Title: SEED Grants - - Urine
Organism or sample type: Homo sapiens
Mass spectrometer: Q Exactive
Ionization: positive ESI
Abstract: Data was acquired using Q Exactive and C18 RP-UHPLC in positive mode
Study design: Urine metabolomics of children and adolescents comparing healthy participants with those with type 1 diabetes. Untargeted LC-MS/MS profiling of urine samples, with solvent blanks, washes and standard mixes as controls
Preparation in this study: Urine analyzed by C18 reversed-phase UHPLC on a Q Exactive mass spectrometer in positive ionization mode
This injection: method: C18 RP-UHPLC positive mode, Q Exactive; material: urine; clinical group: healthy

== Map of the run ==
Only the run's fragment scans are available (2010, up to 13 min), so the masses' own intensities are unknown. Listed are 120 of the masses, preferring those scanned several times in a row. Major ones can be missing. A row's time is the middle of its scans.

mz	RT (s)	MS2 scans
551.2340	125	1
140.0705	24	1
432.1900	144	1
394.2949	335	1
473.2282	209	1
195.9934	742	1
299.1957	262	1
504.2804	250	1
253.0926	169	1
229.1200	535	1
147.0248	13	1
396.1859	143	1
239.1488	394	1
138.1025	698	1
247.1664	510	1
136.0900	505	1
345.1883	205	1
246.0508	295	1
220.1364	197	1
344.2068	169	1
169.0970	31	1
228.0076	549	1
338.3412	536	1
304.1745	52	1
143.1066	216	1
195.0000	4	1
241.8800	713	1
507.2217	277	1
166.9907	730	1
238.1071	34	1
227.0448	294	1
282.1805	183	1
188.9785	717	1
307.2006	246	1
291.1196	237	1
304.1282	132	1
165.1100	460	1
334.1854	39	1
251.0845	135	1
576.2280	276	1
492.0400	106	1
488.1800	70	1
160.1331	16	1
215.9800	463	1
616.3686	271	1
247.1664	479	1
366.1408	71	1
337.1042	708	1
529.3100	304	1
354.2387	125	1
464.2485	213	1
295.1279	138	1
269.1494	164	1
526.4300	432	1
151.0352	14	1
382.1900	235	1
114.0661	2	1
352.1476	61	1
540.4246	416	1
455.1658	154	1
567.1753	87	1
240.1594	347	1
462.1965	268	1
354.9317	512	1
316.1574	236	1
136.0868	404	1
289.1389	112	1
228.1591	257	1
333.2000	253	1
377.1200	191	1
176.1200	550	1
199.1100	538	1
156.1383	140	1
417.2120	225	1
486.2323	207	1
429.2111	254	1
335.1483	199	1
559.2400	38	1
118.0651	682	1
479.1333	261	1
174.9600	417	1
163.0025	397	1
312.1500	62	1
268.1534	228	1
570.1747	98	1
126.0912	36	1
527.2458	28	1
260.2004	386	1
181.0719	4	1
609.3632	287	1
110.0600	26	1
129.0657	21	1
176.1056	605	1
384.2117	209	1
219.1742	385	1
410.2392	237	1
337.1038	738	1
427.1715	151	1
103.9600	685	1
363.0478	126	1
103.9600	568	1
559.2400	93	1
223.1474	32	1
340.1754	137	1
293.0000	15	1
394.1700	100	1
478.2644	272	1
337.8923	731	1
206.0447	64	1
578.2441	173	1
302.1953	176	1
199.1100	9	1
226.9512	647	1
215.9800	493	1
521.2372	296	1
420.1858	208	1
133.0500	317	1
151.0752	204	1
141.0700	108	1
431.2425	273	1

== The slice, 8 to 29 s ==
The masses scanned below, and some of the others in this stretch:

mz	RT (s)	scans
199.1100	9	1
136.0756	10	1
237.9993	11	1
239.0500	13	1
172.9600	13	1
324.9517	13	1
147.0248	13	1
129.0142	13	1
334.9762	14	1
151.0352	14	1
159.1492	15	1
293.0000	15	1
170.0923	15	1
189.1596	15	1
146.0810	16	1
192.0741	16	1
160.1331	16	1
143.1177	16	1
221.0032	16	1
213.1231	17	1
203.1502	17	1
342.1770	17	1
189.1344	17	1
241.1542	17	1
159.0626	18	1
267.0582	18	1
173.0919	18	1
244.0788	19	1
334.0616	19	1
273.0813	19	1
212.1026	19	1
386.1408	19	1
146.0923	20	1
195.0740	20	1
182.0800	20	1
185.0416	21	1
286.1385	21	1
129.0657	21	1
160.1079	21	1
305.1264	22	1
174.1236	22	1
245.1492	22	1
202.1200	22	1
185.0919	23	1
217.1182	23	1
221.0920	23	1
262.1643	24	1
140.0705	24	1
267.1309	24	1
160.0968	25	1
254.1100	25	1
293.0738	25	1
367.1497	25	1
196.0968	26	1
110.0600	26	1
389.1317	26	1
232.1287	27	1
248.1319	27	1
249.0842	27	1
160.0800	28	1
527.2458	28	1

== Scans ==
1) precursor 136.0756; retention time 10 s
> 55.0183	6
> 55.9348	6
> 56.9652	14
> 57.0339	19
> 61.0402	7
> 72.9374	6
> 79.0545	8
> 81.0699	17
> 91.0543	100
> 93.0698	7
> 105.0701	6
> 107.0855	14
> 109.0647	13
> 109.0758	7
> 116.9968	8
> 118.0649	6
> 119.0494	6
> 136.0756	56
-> Composition C8H10NO+; not identified further.
Fragment ions:
  m/z 55.0183 C3H3O+ (C5H7N lost)
  m/z 57.0339 C3H5O+ (C5H5N lost)
  m/z 79.0545 C6H7+ (C2H3NO lost)
  m/z 81.0699 C6H9+ (C2HNO lost)
  m/z 91.0543 C7H7+ (CH3NO lost)
  m/z 93.0698 C7H9+ (HNCO lost)
  m/z 109.0647 C7H9O+ (HCN lost)
  m/z 118.0649 C8H8N+ (H2O lost)
  m/z 119.0494 C8H7O+ (NH3 lost)
  m/z 136.0756 C8H10NO+ precursor

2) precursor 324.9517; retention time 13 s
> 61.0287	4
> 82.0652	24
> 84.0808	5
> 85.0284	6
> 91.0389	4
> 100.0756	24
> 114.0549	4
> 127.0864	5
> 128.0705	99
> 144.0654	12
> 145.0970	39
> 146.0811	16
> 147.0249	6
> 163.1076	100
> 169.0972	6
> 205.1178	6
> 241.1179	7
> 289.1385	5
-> Fragments with one fitting formula: 100.0756 C5H10NO+, 85.0284 C4H5O2+, 82.0652 C5H8N+. No formula scored well. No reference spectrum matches.

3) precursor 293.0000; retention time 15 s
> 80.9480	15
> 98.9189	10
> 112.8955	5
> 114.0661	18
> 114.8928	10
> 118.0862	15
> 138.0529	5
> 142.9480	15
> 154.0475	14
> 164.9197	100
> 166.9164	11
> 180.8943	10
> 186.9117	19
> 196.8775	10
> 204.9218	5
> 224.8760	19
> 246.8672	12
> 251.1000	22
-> Likely inorganic or metal-containing ion.

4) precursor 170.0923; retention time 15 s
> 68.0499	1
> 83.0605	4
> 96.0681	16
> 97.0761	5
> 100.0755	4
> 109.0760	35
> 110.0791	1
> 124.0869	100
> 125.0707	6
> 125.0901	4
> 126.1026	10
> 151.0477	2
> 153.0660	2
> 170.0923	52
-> Composition C7H12N3O2+; not identified further.
Fragment ions:
  m/z 97.0761 C5H9N2+ (C2H3NO2 lost)
  m/z 109.0760 C6H9N2+ (CH3NO2 lost)
  m/z 124.0869 C6H10N3+ (CH2O2 lost)
  m/z 125.0707 C6H9N2O+ (CH3NO lost)
  m/z 126.1026 C6H12N3+ (CO2 lost)
  m/z 170.0923 C7H12N3O2+ precursor

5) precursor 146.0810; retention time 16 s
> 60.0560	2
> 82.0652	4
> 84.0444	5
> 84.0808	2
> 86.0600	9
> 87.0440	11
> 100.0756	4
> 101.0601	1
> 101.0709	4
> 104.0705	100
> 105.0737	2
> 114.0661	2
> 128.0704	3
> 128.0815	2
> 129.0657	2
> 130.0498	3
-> Composition C6H12NO3+; not identified further.
Fragment ions:
  m/z 84.0444 C4H6NO+ (C2H6O2 lost)
  m/z 86.0600 C4H8NO+ (C2H4O2 lost)
  m/z 87.0440 C4H7O2+ (C2H5NO lost)
  m/z 104.0705 C4H10NO2+ (C2H2O lost)

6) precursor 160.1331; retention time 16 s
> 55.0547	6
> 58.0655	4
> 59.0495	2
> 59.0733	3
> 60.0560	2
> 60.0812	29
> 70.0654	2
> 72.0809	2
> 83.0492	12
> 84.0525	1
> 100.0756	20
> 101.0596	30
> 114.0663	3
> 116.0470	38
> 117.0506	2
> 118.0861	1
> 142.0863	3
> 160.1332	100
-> Composition C8H18NO2+; not identified further.
Fragment ions:
  m/z 55.0547 C4H7+
  m/z 58.0655 C3H8N+
  m/z 59.0495 C3H7O+
  m/z 60.0812 C3H10N+
  m/z 70.0654 C4H8N+ (C4H10O2 lost)
  m/z 72.0809 C4H10N+ (C4H8O2 lost)
  m/z 83.0492 C5H7O+
  m/z 100.0756 C5H10NO+ (C3H8O lost)
  m/z 101.0596 C5H9O2+ (C3H9N lost)
  m/z 160.1332 C8H18NO2+ precursor

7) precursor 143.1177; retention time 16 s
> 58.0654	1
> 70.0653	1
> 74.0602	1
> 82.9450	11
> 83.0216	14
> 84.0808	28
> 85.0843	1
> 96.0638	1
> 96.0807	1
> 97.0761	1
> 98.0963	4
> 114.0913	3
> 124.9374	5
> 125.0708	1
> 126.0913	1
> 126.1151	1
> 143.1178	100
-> Composition C7H15N2O+; not identified further.
Fragment ions:
  m/z 70.0653 C4H8N+ (C3H7NO lost)
  m/z 84.0808 C5H10N+ (C2H5NO lost)
  m/z 96.0807 C6H10N+ (CH5NO lost)
  m/z 98.0963 C6H12N+ (CH3NO lost)
  m/z 114.0913 C6H12NO+ (CH3N lost)
  m/z 126.0913 C7H12NO+ (NH3 lost)
  m/z 143.1178 C7H15N2O+ precursor

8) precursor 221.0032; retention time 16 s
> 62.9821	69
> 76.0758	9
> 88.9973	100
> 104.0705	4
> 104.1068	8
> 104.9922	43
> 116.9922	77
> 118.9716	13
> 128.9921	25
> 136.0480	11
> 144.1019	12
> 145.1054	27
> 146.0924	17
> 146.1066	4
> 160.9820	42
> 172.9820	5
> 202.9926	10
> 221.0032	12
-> Neutral losses: H2O to 202.9926, C2H4O2 to 160.9820. No formula scored well. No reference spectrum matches.

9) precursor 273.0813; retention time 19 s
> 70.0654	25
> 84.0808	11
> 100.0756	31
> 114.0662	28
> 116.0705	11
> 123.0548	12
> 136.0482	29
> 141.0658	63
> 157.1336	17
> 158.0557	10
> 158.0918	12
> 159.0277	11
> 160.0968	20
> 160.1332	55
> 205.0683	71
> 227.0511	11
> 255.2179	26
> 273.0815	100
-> Fragments with one fitting formula: 158.0918 C6H12N3O2+, 141.0658 C6H9N2O2+, 116.0705 C5H10NO2+, 114.0662 C4H8N3O+, 70.0654 C4H8N+. No formula scored well. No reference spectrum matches.

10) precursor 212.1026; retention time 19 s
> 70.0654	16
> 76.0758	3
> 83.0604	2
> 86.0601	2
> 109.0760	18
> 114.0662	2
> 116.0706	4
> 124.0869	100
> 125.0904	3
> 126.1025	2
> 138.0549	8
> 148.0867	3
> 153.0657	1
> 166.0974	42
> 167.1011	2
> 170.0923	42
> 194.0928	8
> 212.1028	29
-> C9H14N3O3+; most likely C9H13N3O3 as [M+H]+. No structure assigned. Likely class: Carboxylic acids and derivatives.
Possible structures for C9H13N3O3 [M+H]+ (probability):
  N-Acetyl-1-methyl-histidine, CC(=O)NC(Cc1cn(C)cn1)C(=O)O (0.07)
  N-Acetyl-3-methylhistidine, CC(=O)NC(Cc1cncn1C)C(=O)O (0.05)
  not listed (0.88)
Fragment ions:
  m/z 70.0654 C4H8N+
  m/z 109.0760 C6H9N2+
  m/z 116.0706 C5H10NO2+ (C4H4N2O lost)
  m/z 124.0869 C6H10N3+ (C3H4O3 lost)
  m/z 138.0549 C7H8NO2+ (C2H6N2O lost)
  m/z 166.0974 C8H12N3O+ (CH2O2 lost)
  m/z 170.0923 C7H12N3O2+ (C2H2O lost)
  m/z 194.0928 C9H12N3O2+ (H2O lost)
  m/z 212.1028 C9H14N3O3+ precursor

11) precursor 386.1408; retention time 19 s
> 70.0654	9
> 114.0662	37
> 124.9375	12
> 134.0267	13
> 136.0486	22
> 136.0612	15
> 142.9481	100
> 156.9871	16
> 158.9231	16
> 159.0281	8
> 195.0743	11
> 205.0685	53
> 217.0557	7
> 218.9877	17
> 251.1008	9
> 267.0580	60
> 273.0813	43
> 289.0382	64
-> Fragments with one fitting formula: 70.0654 C4H8N+. No formula scored well. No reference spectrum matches.

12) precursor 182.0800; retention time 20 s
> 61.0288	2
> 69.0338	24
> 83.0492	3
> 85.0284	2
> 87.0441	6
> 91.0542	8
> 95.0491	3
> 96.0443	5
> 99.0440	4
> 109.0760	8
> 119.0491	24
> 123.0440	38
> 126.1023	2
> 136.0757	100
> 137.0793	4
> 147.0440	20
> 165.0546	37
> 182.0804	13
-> C9H11NO3, seen as [M+H]+. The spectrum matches Tyrosine, NC(Cc1ccc(O)cc1)C(=O)O (MSI level 2).
Fragment ions:
  m/z 91.0542 C7H7+ (C2H5NO3 lost)
  m/z 95.0491 C6H7O+ (C3H5NO2 lost)
  m/z 119.0491 C8H7O+ (CH5NO2 lost)
  m/z 123.0440 C7H7O2+ (C2H5NO lost)
  m/z 136.0757 C8H10NO+ (CH2O2 lost)
  m/z 147.0440 C9H7O2+ (H2O + NH3 lost)
  m/z 165.0546 C9H9O3+ (NH3 lost)
  m/z 182.0804 C9H12NO3+ precursor

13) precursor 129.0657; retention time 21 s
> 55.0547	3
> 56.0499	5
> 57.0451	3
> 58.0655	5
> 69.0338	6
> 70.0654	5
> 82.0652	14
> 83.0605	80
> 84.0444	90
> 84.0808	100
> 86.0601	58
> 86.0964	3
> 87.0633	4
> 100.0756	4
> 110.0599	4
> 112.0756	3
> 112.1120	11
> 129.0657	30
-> Composition C5H9N2O2+; not identified further. Another ion of the same compound would help confirm this.
Fragment ions:
  m/z 56.0499 C3H6N+ (C2H3NO2 lost)
  m/z 58.0655 C3H8N+ (C2HNO2 lost)
  m/z 69.0338 C4H5O+ (CH4N2O lost)
  m/z 70.0654 C4H8N+ (CHNO2 lost)
  m/z 83.0605 C4H7N2+ (CH2O2 lost)
  m/z 84.0444 C4H6NO+ (CH3NO lost)
  m/z 86.0601 C4H8NO+ (HNCO lost)
  m/z 129.0657 C5H9N2O2+ precursor

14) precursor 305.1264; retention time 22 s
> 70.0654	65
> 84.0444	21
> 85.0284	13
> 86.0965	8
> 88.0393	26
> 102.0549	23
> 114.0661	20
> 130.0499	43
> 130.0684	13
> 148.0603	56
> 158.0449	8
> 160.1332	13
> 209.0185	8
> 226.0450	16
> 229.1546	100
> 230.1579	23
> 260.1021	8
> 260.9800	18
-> Fragments with one fitting formula: 160.1332 C8H18NO2+, 130.0499 C5H8NO3+, 114.0661 C4H8N3O+, 102.0549 C4H8NO2+, 88.0393 C3H6NO2+, 86.0965 C5H12N+, 85.0284 C4H5O2+, 84.0444 C4H6NO+, 70.0654 C4H8N+. No formula scored well. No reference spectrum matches.

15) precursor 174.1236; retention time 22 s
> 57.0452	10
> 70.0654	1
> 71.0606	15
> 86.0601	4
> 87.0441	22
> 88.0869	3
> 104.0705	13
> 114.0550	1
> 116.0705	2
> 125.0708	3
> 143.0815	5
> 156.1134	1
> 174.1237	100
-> C7H16N3O2+; most likely C7H15N3O2 as [M+H]+. No structure assigned.
Possible structures for C7H15N3O2 [M+H]+ (probability):
  CN=C(NC)NCCCC(=O)O (in silico) (0.21)
  not listed (0.79)
Fragment ions:
  m/z 57.0452 C2H5N2+
  m/z 71.0606 C3H7N2+
  m/z 86.0601 C4H8NO+ (C3H8N2O lost)
  m/z 87.0441 C4H7O2+ (C3H9N3 lost)
  m/z 88.0869 C3H10N3+ (C4H6O2 lost)
  m/z 104.0705 C4H10NO2+ (C3H6N2 lost)
  m/z 116.0705 C5H10NO2+ (C2H6N2 lost)
  m/z 125.0708 C6H9N2O+
  m/z 143.0815 C6H11N2O2+ (CH5N lost)
  m/z 174.1237 C7H16N3O2+ precursor

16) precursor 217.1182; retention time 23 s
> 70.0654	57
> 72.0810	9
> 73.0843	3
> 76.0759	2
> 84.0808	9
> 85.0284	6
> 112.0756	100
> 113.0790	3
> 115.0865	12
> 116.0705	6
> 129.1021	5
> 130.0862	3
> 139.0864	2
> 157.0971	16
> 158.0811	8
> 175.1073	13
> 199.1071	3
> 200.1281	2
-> [M+H]+ of 2,5-Bis(acetylamino)pentanoic acid (C9H16N2O4); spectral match. CC(=O)NC(CCCNC(C)=O)C(=O)O.
Fragment ions:
  m/z 70.0654 C4H8N+
  m/z 72.0810 C4H10N+
  m/z 84.0808 C5H10N+
  m/z 85.0284 C4H5O2+
  m/z 112.0756 C6H10NO+
  m/z 115.0865 C5H11N2O+
  m/z 116.0705 C5H10NO2+
  m/z 129.1021 C6H13N2O+ (C3H4O3 lost)
  m/z 130.0862 C6H12NO2+ (C3H5NO2 lost)
  m/z 139.0864 C7H11N2O+ (C2H6O3 lost)
  m/z 157.0971 C7H13N2O2+ (C2H4O2 lost)
  m/z 158.0811 C7H12NO3+ (C2H5NO lost)
  m/z 175.1073 C7H15N2O3+ (C2H2O lost)
  m/z 199.1071 C9H15N2O3+ (H2O lost)

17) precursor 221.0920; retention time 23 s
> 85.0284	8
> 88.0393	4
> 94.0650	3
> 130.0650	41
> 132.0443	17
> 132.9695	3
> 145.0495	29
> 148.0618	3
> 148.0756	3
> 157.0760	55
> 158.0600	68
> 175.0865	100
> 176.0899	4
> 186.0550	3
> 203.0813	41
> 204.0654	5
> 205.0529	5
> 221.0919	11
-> C11H13N2O3+; most likely C11H12N2O3 as [M+H]+. No structure assigned.
Possible structures for C11H12N2O3 [M+H]+ (probability):
  Oxindolylalanine, NC(CC1C(=O)Nc2ccccc21)C(=O)O (0.33)
  O=C(O)C1CC2(O)c3ccccc3NC2N1 (0.12)
  O=CC1CC2(O)c3ccccc3NC2(O)N1 (0.05)
  not listed (0.50)
Fragment ions:
  m/z 85.0284 C4H5O2+
  m/z 130.0650 C9H8N+ (C2H5NO3 lost)
  m/z 132.0443 C8H6NO+ (C3H7NO2 lost)
  m/z 157.0760 C10H9N2+ (CH2O2 + H2O lost)
  m/z 158.0600 C10H8NO+ (CH5NO2 lost)
  m/z 175.0865 C10H11N2O+ (CH2O2 lost)
  m/z 203.0813 C11H11N2O2+ (H2O lost)
  m/z 204.0654 C11H10NO3+ (NH3 lost)
  m/z 221.0919 C11H13N2O3+ precursor

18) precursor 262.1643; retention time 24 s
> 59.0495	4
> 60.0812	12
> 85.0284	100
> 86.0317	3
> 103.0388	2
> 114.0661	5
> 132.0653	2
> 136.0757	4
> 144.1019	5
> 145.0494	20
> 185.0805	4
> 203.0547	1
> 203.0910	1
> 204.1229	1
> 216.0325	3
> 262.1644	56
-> Level 3: CAR 5:0;O | C12H23NO5 | [M+H]+. Only the carbons, unsaturation and extra oxygens of the chain are known.
Fragment ions:
  m/z 60.0812 C3H10N+
  m/z 85.0284 C4H5O2+
  m/z 144.1019 C7H14NO2+
  m/z 145.0494 C6H9O4+
  m/z 262.1644 C12H24NO5+ precursor

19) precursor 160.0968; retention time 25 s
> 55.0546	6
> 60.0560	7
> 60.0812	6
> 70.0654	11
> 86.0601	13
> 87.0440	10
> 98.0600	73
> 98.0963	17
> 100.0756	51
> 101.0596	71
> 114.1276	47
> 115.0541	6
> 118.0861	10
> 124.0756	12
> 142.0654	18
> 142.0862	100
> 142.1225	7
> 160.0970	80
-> C7H14NO3+; most likely C7H13NO3 as [M+H]+. No structure assigned. Likely class: Pyrrolidines.
Possible structures for C7H13NO3 [M+H]+ (probability):
  1-(2,3-dihydroxypropyl)pyrrolidin-2-one, O=C1CCCN1CC(O)CO (in silico) (0.19)
  not listed (0.81)
Fragment ions:
  m/z 55.0546 C4H7+
  m/z 60.0812 C3H10N+
  m/z 70.0654 C4H8N+ (C3H6O3 lost)
  m/z 86.0601 C4H8NO+ (C3H6O2 lost)
  m/z 87.0440 C4H7O2+ (C3H7NO lost)
  m/z 98.0600 C5H8NO+ (C2H6O2 lost)
  m/z 98.0963 C6H12N+ (CH2O3 lost)
  m/z 100.0756 C5H10NO+ (C2H4O2 lost)
  m/z 101.0596 C5H9O2+ (C2H5NO lost)
  m/z 118.0861 C5H12NO2+ (C2H2O lost)
  m/z 124.0756 C7H10NO+ (2 H2O lost)
  m/z 142.0862 C7H12NO2+ (H2O lost)
  m/z 160.0970 C7H14NO3+ precursor

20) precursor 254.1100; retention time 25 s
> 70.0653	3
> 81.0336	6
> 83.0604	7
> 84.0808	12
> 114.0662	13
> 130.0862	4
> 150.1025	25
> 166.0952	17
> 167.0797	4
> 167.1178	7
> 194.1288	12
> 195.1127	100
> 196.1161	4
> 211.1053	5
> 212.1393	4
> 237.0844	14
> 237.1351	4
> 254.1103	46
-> Composition C9H17N3NaO4+; not identified further.

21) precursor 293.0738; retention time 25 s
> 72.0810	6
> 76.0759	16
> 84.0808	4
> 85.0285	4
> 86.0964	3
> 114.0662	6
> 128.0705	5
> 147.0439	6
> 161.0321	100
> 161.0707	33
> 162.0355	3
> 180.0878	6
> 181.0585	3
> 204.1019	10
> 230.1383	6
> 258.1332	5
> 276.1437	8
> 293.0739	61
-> Ion formula probably C11H14N2NaO6+.
Fragment ions:
  m/z 72.0810 C4H10N+
  m/z 76.0759 C3H10NO+
  m/z 84.0808 C5H10N+
  m/z 128.0705 C6H10NO2+
  m/z 147.0439 C9H7O2+
  m/z 161.0321 C6H6N2NaO2+
  m/z 161.0707 C9H9N2O+
  m/z 293.0739 C11H14N2NaO6+ precursor

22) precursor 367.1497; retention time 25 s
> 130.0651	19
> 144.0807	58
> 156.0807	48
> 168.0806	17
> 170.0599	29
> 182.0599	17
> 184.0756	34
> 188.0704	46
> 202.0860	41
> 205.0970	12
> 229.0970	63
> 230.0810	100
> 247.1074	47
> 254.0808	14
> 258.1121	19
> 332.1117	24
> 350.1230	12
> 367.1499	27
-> Formula only (level 4): ion C17H23N2O7+; adduct uncertain.
Fragment ions:
  m/z 130.0651 C9H8N+
  m/z 144.0807 C10H10N+
  m/z 156.0807 C11H10N+
  m/z 168.0806 C12H10N+
  m/z 170.0599 C11H8NO+
  m/z 182.0599 C12H8NO+
  m/z 184.0756 C12H10NO+
  m/z 188.0704 C11H10NO2+
  m/z 202.0860 C12H12NO2+
  m/z 205.0970 C11H13N2O2+
  m/z 229.0970 C13H13N2O2+
  m/z 230.0810 C13H12NO3+
  m/z 247.1074 C13H15N2O3+
  m/z 254.0808 C15H12NO3+
  m/z 258.1121 C15H16NO3+
  m/z 332.1117 C17H18NO6+ (H2O + NH3 lost)
  m/z 350.1230 C17H20NO7+ (NH3 lost)
  m/z 367.1499 C17H23N2O7+ precursor

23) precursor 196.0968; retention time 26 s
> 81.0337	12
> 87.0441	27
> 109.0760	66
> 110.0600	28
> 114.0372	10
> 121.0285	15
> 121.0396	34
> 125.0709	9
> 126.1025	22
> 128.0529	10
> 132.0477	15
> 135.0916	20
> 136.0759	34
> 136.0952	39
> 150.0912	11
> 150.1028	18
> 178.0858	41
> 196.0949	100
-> Neutral losses: H2O to 178.0858, CH2O2 to 150.0912, C2H4O2 to 136.0759. Fragments with one fitting formula: 136.0759 C8H10NO+, 135.0916 C8H11N2+, 126.1025 C6H12N3+, 125.0709 C6H9N2O+, 110.0600 C6H8NO+, 87.0441 C4H7O2+, 81.0337 C5H5O+. No formula scored well. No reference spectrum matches.

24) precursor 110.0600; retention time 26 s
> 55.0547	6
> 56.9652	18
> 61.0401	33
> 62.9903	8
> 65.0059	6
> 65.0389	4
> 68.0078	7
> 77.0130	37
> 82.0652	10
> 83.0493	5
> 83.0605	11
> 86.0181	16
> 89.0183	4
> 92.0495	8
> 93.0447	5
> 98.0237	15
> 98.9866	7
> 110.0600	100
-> Ion formula probably C6H8NO+.

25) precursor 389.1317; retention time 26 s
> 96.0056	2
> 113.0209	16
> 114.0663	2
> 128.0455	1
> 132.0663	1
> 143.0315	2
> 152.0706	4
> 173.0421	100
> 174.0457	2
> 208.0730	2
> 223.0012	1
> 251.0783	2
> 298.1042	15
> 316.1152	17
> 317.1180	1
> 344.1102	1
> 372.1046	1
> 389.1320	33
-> C17H22N2NaO7+; most likely C17H22N2O7 as [M+Na]+. No structure assigned.
Possible structures for C17H22N2O7 [M+Na]+ (probability):
  O=C(O)C1Cc2c([nH]c3ccccc23)C(C(O)C(O)C(O)C(O)CO)N1 (0.49)
  Tryptophan 2-C-mannoside, NC(Cc1c(C2OC(CO)C(O)C(O)C2O)[nH]c2ccccc12)C(=O)O (0.15)
  CCC(O)C(O)(O)C(O)(O)C1NC(C(=O)O)Cc2c1[nH]c1ccccc21 (0.04)
  not listed (0.32)
Fragment ions:
  m/z 113.0209 C3H6NaO3+
  m/z 173.0421 C5H10NaO5+
  m/z 298.1042 C15H17NNaO4+ (C2H5NO3 lost)
  m/z 316.1152 C15H19NNaO5+ (C2H3NO2 lost)
  m/z 389.1320 C17H22N2NaO7+ precursor

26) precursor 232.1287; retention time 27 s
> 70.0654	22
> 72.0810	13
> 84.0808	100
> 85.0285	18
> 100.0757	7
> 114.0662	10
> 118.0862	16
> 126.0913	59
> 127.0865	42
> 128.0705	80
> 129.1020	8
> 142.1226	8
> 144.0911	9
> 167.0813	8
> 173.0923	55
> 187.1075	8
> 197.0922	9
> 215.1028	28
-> [M+H]+ of C9H17N3O4; best candidate, uncertain: N-acetylhomocitrulline, CC(=O)NC(CCCCNC(N)=O)C(=O)O.
Possible structures for C9H17N3O4 [M+H]+ (probability):
  N-acetylhomocitrulline, CC(=O)NC(CCCCNC(N)=O)C(=O)O (0.59)
  6-acetamido-2-(carbamoylamino)hexanoic acid, CC(=O)NCCCCC(NC(N)=O)C(=O)O (0.05)
  not listed (0.36)
Fragment ions:
  m/z 70.0654 C4H8N+
  m/z 72.0810 C4H10N+
  m/z 84.0808 C5H10N+
  m/z 85.0285 C4H5O2+
  m/z 100.0757 C5H10NO+
  m/z 114.0662 C4H8N3O+
  m/z 118.0862 C5H12NO2+
  m/z 126.0913 C7H12NO+
  m/z 127.0865 C6H11N2O+
  m/z 128.0705 C6H10NO2+
  m/z 129.1020 C6H13N2O+
  m/z 142.1226 C8H16NO+ (CH2N2O3 lost)
  m/z 167.0813 C8H11N2O2+
  m/z 173.0923 C7H13N2O3+ (C2H5NO lost)
  m/z 187.1075 C8H15N2O3+ (CH3NO lost)
  m/z 197.0922 C9H13N2O3+ (H2O + NH3 lost)
  m/z 215.1028 C9H15N2O4+ (NH3 lost)

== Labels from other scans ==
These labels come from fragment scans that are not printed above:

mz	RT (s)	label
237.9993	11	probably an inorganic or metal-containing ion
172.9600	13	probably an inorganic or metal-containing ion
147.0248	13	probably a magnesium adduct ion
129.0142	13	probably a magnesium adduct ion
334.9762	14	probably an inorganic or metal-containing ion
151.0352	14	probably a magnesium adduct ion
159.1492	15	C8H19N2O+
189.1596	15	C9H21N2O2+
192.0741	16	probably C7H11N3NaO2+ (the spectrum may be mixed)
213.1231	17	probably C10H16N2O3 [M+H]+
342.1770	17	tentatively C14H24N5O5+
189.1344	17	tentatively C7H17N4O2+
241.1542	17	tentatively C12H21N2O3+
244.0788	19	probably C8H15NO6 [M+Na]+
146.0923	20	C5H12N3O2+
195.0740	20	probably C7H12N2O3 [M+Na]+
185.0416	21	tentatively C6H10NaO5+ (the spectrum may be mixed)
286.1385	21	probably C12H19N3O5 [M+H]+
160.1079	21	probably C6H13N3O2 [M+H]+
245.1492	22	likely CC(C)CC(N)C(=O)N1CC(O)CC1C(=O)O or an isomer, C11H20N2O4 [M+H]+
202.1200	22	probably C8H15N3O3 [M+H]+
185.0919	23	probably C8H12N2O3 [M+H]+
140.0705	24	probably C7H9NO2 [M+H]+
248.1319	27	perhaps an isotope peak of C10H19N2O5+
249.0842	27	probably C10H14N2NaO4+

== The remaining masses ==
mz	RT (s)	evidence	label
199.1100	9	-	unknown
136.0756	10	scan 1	C8H10NO+
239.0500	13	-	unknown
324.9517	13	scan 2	unknown
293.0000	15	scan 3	probably an inorganic or metal-containing ion
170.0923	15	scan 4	C7H12N3O2+
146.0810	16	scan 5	C6H12NO3+
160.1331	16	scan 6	C8H18NO2+
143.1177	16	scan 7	C7H15N2O+
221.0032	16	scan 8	unknown
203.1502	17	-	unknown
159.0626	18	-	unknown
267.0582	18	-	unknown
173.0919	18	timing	probably [M+H]+ of the molecule that gives 195.0740 (C7H12N2O3)
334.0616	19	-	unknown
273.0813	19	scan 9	unknown
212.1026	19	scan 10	probably C9H13N3O3 [M+H]+
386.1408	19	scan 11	unknown
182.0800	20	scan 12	putatively Tyrosine, C9H11NO3 [M+H]+
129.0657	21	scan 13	probably C5H9N2O2+
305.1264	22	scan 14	unknown
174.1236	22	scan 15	probably C7H15N3O2 [M+H]+
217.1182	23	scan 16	putatively 2,5-Bis(acetylamino)pentanoic acid, C9H16N2O4 [M+H]+
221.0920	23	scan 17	probably C11H12N2O3 [M+H]+
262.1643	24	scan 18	CAR 5:0;O, C12H23NO5 [M+H]+
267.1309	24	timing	probably [M+Na]+ of the molecule that gives 245.1492 (likely CC(C)CC(N)C(=O)N1CC(O)CC1C(=O)O or an isomer)
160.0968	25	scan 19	probably C7H13NO3 [M+H]+
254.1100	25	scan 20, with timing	probably [M+Na]+ of the molecule that gives 232.1287 (tentatively N-acetylhomocitrulline)
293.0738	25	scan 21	tentatively C11H14N2NaO6+
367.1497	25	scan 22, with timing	probably [M+H]+ of the molecule that gives 389.1317 (C17H22N2O7)
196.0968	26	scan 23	unknown
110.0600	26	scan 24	tentatively C6H8NO+
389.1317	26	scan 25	probably C17H22N2O7 [M+Na]+
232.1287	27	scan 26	tentatively N-acetylhomocitrulline, C9H17N3O4 [M+H]+
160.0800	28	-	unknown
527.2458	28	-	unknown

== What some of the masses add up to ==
- At 20 s, 2 masses probably come from one molecule, C7H12N2O3: 195.0740 [M+Na]+ and 173.0919 [M+H]+.
- At 22 s, 2 masses probably come from one molecule, likely CC(C)CC(N)C(=O)N1CC(O)CC1C(=O)O or an isomer (C11H20N2O4): 245.1492 [M+H]+ and 267.1309 [M+Na]+.
- At 26 s, 2 masses probably come from one molecule, C17H22N2O7: 389.1317 [M+Na]+ and 367.1497 [M+H]+.
- At 27 s, 2 masses probably come from one molecule, tentatively N-acetylhomocitrulline (C9H17N3O4): 232.1287 [M+H]+ and 254.1100 [M+Na]+.